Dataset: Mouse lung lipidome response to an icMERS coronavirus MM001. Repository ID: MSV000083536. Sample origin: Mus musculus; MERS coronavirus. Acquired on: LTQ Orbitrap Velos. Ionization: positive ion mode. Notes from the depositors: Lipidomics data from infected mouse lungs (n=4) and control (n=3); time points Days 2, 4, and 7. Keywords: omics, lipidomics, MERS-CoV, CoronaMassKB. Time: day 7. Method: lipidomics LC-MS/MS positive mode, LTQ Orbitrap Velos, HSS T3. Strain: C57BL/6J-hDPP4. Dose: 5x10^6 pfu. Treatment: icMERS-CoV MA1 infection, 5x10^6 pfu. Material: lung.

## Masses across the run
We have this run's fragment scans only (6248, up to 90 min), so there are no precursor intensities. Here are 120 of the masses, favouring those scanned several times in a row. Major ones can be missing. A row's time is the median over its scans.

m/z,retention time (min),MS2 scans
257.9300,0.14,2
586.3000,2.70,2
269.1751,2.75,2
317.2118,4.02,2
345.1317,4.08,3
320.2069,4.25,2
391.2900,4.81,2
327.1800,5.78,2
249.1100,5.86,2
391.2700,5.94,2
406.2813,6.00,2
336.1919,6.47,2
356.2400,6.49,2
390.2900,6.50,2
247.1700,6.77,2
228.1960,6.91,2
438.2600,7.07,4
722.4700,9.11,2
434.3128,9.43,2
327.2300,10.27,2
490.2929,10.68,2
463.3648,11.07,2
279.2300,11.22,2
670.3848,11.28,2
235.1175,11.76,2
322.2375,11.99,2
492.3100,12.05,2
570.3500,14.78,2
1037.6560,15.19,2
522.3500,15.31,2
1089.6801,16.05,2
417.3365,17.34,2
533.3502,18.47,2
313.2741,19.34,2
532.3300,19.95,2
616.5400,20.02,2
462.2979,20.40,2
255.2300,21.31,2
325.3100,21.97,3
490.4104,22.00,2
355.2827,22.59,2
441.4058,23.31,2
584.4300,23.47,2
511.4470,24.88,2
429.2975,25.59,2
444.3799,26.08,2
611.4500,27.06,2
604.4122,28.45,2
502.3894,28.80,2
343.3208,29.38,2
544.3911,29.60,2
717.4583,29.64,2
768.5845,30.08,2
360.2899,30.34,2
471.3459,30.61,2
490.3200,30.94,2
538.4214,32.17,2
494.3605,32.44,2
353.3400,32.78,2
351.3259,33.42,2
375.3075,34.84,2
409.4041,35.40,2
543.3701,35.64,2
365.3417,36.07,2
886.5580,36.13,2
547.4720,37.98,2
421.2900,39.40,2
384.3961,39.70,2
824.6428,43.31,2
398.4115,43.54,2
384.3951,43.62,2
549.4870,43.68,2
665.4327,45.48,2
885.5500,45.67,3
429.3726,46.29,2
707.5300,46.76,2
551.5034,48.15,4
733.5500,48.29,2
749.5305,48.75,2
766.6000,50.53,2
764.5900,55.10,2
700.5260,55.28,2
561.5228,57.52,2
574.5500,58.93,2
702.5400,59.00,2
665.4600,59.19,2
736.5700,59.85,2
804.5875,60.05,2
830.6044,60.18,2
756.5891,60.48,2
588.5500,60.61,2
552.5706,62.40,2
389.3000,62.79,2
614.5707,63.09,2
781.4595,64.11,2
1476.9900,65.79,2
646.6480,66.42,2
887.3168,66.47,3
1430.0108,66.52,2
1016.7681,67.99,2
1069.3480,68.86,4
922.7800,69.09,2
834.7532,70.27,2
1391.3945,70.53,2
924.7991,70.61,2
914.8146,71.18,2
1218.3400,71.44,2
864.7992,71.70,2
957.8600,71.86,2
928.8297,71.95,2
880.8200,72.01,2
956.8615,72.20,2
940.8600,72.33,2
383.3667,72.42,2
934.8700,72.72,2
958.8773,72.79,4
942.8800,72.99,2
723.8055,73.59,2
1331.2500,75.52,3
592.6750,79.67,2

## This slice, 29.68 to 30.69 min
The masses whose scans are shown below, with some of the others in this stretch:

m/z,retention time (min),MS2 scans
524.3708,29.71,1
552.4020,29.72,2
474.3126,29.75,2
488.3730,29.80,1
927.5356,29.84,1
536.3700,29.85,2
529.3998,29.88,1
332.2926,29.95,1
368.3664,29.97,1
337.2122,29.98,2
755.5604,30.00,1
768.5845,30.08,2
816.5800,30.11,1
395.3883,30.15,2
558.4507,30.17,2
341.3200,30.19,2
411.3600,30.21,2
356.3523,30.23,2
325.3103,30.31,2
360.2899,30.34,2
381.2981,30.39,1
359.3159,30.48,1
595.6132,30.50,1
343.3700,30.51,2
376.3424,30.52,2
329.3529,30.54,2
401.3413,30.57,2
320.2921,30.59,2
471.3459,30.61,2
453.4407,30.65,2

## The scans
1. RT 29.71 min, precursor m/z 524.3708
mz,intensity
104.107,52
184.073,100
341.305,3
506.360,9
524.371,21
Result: Fragments are those of a lysophosphatidylcholine. Mass fits LPC 18:0, C26H54NO7P, as [M+H]+.
Peaks:
524.371 C26H55NO7P+ (precursor)
506.360 C26H53NO6P+ (H2O lost)
184.073 C5H15NO4P+
104.107 C5H14NO+

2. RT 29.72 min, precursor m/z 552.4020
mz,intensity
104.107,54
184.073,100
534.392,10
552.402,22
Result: Lipid: LPC 20:0 (C28H58NO7P, [M+H]+).
Peaks:
552.402 C28H59NO7P+ (precursor)
534.392 C28H57NO6P+ (H2O lost)
184.073 C5H15NO4P+
104.107 C5H14NO+

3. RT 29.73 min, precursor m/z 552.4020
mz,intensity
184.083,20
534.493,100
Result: Tentative composition C28H59NO7P+. Much of the strong signal is not assigned to this ion.

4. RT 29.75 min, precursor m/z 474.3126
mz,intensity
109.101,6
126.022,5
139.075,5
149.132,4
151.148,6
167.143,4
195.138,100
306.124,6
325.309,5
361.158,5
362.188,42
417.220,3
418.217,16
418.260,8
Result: Small ions: 151.148 C11H19+, 109.101 C8H13+.

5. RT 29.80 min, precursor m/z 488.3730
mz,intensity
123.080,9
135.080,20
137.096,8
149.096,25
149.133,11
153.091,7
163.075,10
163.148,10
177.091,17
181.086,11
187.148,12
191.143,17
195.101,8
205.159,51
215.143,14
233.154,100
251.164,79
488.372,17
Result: Ion C30H50NO4+, likely [M+NH4]+ of C30H46O4; structure open. Confidence 0.97.
Peaks:
488.372 C30H50NO4+ (precursor)
251.164 C15H23O3+
233.154 C15H21O2+
215.143 C15H19O+
205.159 C14H21O+
195.101 C11H15O3+
191.143 C13H19O+
187.148 C14H19+
181.086 C10H13O3+
177.091 C11H13O2+
163.148 C12H19+
163.075 C10H11O2+
153.091 C9H13O2+
149.133 C11H17+
149.096 C10H13O+
137.096 C9H13O+
135.080 C9H11O+
123.080 C8H11O+

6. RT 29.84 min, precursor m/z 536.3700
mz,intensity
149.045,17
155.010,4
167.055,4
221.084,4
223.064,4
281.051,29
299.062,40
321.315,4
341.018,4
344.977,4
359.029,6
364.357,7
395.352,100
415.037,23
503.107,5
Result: Level 3: LPE 22:1 | C27H54NO7P | [M+H]+.
Peaks:
395.352 C25H47O3+
364.357 C24H46NO+
321.315 C22H41O+

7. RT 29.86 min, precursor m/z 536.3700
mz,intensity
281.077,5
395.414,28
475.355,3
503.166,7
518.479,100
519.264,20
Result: Tentative composition C27H55NO7P+. Much of the strong signal is not assigned to this ion.

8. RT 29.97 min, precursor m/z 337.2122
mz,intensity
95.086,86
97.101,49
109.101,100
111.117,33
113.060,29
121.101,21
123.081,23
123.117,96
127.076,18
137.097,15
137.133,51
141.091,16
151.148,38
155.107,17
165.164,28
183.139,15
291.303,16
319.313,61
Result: Ranked ion formulas (unconfirmed): C18H29N2O4+ 0.31. Small ions: 165.164 C12H21+, 151.148 C11H19+, 137.133 C10H17+, 137.097 C9H13O+, 123.117 C9H15+, 121.101 C9H13+, 111.117 C8H15+, 109.101 C8H13+, 97.101 C7H13+, 95.086 C7H11+.

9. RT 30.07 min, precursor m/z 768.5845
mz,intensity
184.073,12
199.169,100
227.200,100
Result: Tentatively CCCCCCCCCCCC(=O)OCCOCCOCCOCCOCCOCCOCCOCCOCCOC(=O)CCCCCCCCC or a related isomer (C40H78O12, [M+NH4]+). A better scan would help confirm this. Confidence 0.65.
Peaks:
227.200 C14H27O2+
199.169 C12H23O2+

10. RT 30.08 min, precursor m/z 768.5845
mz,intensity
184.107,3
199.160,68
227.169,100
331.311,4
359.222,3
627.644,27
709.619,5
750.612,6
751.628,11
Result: Tentative composition C40H82NO12+. A better scan would help confirm this. Much of the strong signal is not assigned to this ion.

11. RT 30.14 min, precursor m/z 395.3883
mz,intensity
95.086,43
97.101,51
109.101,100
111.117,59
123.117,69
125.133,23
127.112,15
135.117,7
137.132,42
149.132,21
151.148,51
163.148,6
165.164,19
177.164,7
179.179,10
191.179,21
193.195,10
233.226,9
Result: Ion C26H51O2+, likely [M+H]+ of C26H50O2; structure open. Confidence 0.80.
Peaks:
193.195 C14H25+
191.179 C14H23+
179.179 C13H23+
177.164 C13H21+
165.164 C12H21+
163.148 C12H19+
151.148 C11H19+
149.132 C11H17+
137.132 C10H17+
135.117 C10H15+
127.112 C8H15O+
125.133 C9H17+
123.117 C9H15+
111.117 C8H15+
109.101 C8H13+
97.101 C7H13+
95.086 C7H11+

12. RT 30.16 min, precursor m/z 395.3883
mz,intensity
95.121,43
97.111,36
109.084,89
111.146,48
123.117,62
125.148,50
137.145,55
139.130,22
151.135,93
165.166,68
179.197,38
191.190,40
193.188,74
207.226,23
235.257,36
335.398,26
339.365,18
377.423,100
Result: Composition C26H51O2+; not identified further. A better scan would help confirm this. Much of the strong signal is not assigned to this ion.

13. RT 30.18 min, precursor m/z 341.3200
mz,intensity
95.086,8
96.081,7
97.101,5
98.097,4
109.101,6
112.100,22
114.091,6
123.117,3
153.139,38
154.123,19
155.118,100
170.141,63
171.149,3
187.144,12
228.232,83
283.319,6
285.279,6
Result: Small ions: 109.101 C8H13+, 96.081 C6H10N+, 95.086 C7H11+.

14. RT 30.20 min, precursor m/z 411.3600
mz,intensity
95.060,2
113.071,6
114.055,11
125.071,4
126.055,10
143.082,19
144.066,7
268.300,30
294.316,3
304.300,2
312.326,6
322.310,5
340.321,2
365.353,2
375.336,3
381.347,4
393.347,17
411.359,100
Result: Tentative composition C24H47N2O3+. Confidence 0.53.
Peaks:
411.359 C24H47N2O3+ (precursor)
393.347 C24H45N2O2+ (H2O lost)
381.347 C23H45N2O2+ (CH2O lost)
375.336 C24H43N2O+ (2 H2O lost)
365.353 C23H45N2O+ (CH2O2 lost)
340.321 C21H42NO2+ (C3H5NO lost)
322.310 C21H40NO+ (C3H7NO2 lost)
312.326 C20H42NO+ (C4H5NO2 lost)
304.300 C21H38N+
294.316 C20H40N+
268.300 C18H38N+
144.066 C6H10NO3+
143.082 C6H11N2O2+
126.055 C6H8NO2+
125.071 C6H9N2O+
114.055 C5H8NO2+
113.071 C5H9N2O+
95.060 C5H7N2+

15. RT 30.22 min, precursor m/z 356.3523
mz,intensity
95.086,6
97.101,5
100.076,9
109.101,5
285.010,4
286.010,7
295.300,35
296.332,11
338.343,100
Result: Ion C22H46NO2+, likely [M+H]+ of C22H45NO2; structure open. Confidence 0.96.
Candidates for C22H45NO2 [M+H]+, with the chance of each:
6% Arachidoyl Ethanolamide, CCCCCCCCCCCCCCCCCCCC(=O)NCCO
5% 2-aminoethyl icosanoate, CCCCCCCCCCCCCCCCCCCC(=O)OCCN
89% other
Peaks:
338.343 C22H44NO+ (H2O lost)
296.332 C20H42N+ (C2H4O2 lost)
295.300 C20H39O+ (C2H7NO lost)
109.101 C8H13+
100.076 C5H10NO+
97.101 C7H13+
95.086 C7H11+

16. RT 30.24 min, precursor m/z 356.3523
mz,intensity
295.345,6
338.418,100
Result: Composition C22H46NO2+; not identified further. Much of the strong signal is not assigned to this ion.

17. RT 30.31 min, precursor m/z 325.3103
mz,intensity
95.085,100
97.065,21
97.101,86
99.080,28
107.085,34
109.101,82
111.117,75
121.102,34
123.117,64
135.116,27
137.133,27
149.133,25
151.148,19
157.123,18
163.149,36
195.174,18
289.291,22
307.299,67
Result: Ion C21H41O2+, likely [M+H]+ of C21H40O2; structure open. Confidence 0.78.
Peaks:
307.299 C21H39O+ (H2O lost)
289.291 C21H37+ (2 H2O lost)
195.174 C13H23O+
163.149 C12H19+
157.123 C9H17O2+
151.148 C11H19+
149.133 C11H17+
137.133 C10H17+
135.116 C10H15+
123.117 C9H15+
121.102 C9H13+
111.117 C8H15+
109.101 C8H13+
107.085 C8H11+
99.080 C6H11O+
97.101 C7H13+
97.065 C6H9O+
95.085 C7H11+

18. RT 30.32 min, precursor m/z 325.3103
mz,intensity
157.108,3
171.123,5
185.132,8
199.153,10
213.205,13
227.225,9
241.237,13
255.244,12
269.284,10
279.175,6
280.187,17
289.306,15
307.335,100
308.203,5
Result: Composition C21H41O2+; not identified further. A better scan would help confirm this. Much of the strong signal is not assigned to this ion.

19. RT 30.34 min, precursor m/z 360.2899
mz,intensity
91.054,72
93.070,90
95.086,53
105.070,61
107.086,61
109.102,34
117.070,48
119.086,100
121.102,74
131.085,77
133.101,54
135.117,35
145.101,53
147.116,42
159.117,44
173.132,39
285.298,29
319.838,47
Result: Composition C23H38NO2+; not identified further. Confidence 0.93.
Peaks:
173.132 C13H17+
159.117 C12H15+
147.116 C11H15+
145.101 C11H13+
135.117 C10H15+
133.101 C10H13+
131.085 C10H11+
121.102 C9H13+
119.086 C9H11+
117.070 C9H9+
109.102 C8H13+
107.086 C8H11+
105.070 C8H9+
95.086 C7H11+
93.070 C7H9+
91.054 C7H7+

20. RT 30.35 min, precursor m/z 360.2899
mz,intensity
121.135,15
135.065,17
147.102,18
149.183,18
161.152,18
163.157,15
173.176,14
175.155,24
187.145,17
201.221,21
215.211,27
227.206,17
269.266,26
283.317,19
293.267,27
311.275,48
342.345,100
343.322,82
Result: Composition C23H38NO2+; not identified further. A better scan would help confirm this. Much of the strong signal is not assigned to this ion.

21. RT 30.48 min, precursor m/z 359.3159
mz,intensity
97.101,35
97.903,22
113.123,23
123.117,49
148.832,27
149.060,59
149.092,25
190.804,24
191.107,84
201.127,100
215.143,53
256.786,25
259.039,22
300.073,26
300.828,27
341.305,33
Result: Tentative composition C21H43O4+.

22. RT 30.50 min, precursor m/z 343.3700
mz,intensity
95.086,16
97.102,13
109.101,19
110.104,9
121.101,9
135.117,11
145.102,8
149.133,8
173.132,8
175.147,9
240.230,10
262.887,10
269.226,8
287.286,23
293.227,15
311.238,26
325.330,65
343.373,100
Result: Small ions: 135.117 C10H15+, 121.101 C9H13+, 109.101 C8H13+, 97.102 C7H13+, 95.086 C7H11+.

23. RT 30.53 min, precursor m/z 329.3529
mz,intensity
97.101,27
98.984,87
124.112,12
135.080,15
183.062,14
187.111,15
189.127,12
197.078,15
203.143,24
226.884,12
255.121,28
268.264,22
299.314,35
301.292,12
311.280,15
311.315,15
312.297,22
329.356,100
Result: Small ions: 124.112 C8H14N+, 97.101 C7H13+.

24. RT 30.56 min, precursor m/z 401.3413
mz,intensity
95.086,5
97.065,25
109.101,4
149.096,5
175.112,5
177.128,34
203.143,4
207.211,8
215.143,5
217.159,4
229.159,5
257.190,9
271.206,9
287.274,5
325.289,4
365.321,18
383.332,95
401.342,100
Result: Formula C27H44O2, ion [M+H]+. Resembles 7-alpha-hydroxy-4-cholesten-3-one (C12=CC(=O)CCC1(C)C1CCC3(C)C(C(C)CCCC(C)C)CCC3C1C(O)C2) but not peak for peak; possibly an isomer. Alternative with the same formula: 7alpha-Hydroxy-4-cholesten-3-one (CC(C)CCCC(C)C1CCC2C3C(O)C=C4CC(=O)CCC4(C)C3CCC12C).
Peaks:
401.342 C27H45O2+ (precursor)
383.332 C27H43O+ (H2O lost)
365.321 C27H41+ (2 H2O lost)
325.289 C24H37+ (C3H8O2 lost)
287.274 C21H35+
271.206 C19H27O+
257.190 C18H25O+
229.159 C16H21O+
217.159 C15H21O+
207.211 C15H27+
203.143 C14H19O+
177.128 C12H17O+
175.112 C12H15O+
149.096 C10H13O+
109.101 C8H13+
97.065 C6H9O+
95.086 C7H11+

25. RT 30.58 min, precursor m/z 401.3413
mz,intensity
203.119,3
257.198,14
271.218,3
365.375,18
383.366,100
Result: Composition C27H45O2+; not identified further. A better scan would help confirm this. Much of the strong signal is not assigned to this ion.

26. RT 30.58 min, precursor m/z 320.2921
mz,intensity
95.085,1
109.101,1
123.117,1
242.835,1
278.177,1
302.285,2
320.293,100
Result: Ranked ion formulas (unconfirmed): C21H38NO+ 0.88. The first would be C21H37NO as [M+H]+. If C21H38NO+: fragment formulas: 302.285 C21H36N+, 123.117 C9H15+, 109.101 C8H13+, 95.085 C7H11+.

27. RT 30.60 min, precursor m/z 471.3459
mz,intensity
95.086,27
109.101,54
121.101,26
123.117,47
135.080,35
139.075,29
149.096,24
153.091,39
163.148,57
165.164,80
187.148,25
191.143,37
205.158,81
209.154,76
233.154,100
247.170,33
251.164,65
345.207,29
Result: Ion C30H47O4+, likely [M+H]+ of C30H46O4; structure open. Confidence 0.81.
Peaks:
345.207 C21H29O4+
251.164 C15H23O3+
247.170 C16H23O2+
233.154 C15H21O2+
209.154 C13H21O2+
205.158 C14H21O+
191.143 C13H19O+
187.148 C14H19+
165.164 C12H21+
163.148 C12H19+
153.091 C9H13O2+
149.096 C10H13O+
139.075 C8H11O2+
135.080 C9H11O+
123.117 C9H15+
121.101 C9H13+
109.101 C8H13+
95.086 C7H11+

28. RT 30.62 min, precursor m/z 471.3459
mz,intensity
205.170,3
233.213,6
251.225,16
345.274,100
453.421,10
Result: Composition C30H47O4+; not identified further. A better scan would help confirm this. Much of the strong signal is not assigned to this ion.

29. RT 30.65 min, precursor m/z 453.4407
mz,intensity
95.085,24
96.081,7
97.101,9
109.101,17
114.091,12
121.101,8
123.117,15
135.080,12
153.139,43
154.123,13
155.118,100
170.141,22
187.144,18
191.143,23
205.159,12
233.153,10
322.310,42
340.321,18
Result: Ranked ion formulas (unconfirmed): C28H57N2O2+ 0.25. Small ions: 153.139 C9H17N2+, 123.117 C9H15+, 121.101 C9H13+, 109.101 C8H13+, 97.101 C7H13+, 96.081 C6H10N+, 95.085 C7H11+.

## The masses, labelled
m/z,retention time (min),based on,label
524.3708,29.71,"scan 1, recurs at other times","LPC 18:0, C26H54NO7P [M+H]+ (perhaps background, or a peak's tail)"
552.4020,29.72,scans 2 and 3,"LPC 20:0, C28H58NO7P [M+H]+"
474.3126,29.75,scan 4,unassigned
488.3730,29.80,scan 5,probably C30H46O4 [M+NH4]+
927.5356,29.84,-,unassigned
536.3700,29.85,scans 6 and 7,"LPE 22:1, C27H54NO7P [M+H]+"
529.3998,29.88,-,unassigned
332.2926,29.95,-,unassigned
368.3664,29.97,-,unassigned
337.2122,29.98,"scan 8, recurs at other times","unassigned (perhaps background, or a peak's tail)"
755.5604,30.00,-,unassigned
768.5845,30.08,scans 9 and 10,"tentatively CCCCCCCCCCCC(=O)OCCOCCOCCOCCOCCOCCOCCOCCOCCOC(=O)CCCCCCCCC or an isomer, C40H78O12 [M+NH4]+, usually a lab contaminant"
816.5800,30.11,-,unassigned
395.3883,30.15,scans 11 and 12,probably C26H50O2 [M+H]+
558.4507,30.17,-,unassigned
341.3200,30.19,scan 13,unassigned
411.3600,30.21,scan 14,tentatively C24H47N2O3+
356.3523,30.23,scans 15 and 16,probably C22H45NO2 [M+H]+
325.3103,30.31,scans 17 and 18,probably C21H40O2 [M+H]+
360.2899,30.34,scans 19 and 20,C23H38NO2+
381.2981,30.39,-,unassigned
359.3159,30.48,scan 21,tentatively C21H43O4+
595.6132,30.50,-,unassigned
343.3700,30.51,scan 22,unassigned
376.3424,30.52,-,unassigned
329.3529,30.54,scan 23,unassigned
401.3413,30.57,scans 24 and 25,"tentatively 7-alpha-hydroxy-4-cholesten-3-one or an isomer, C27H44O2 [M+H]+"
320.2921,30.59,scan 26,unassigned
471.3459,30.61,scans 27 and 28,probably C30H46O4 [M+H]+
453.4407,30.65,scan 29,unassigned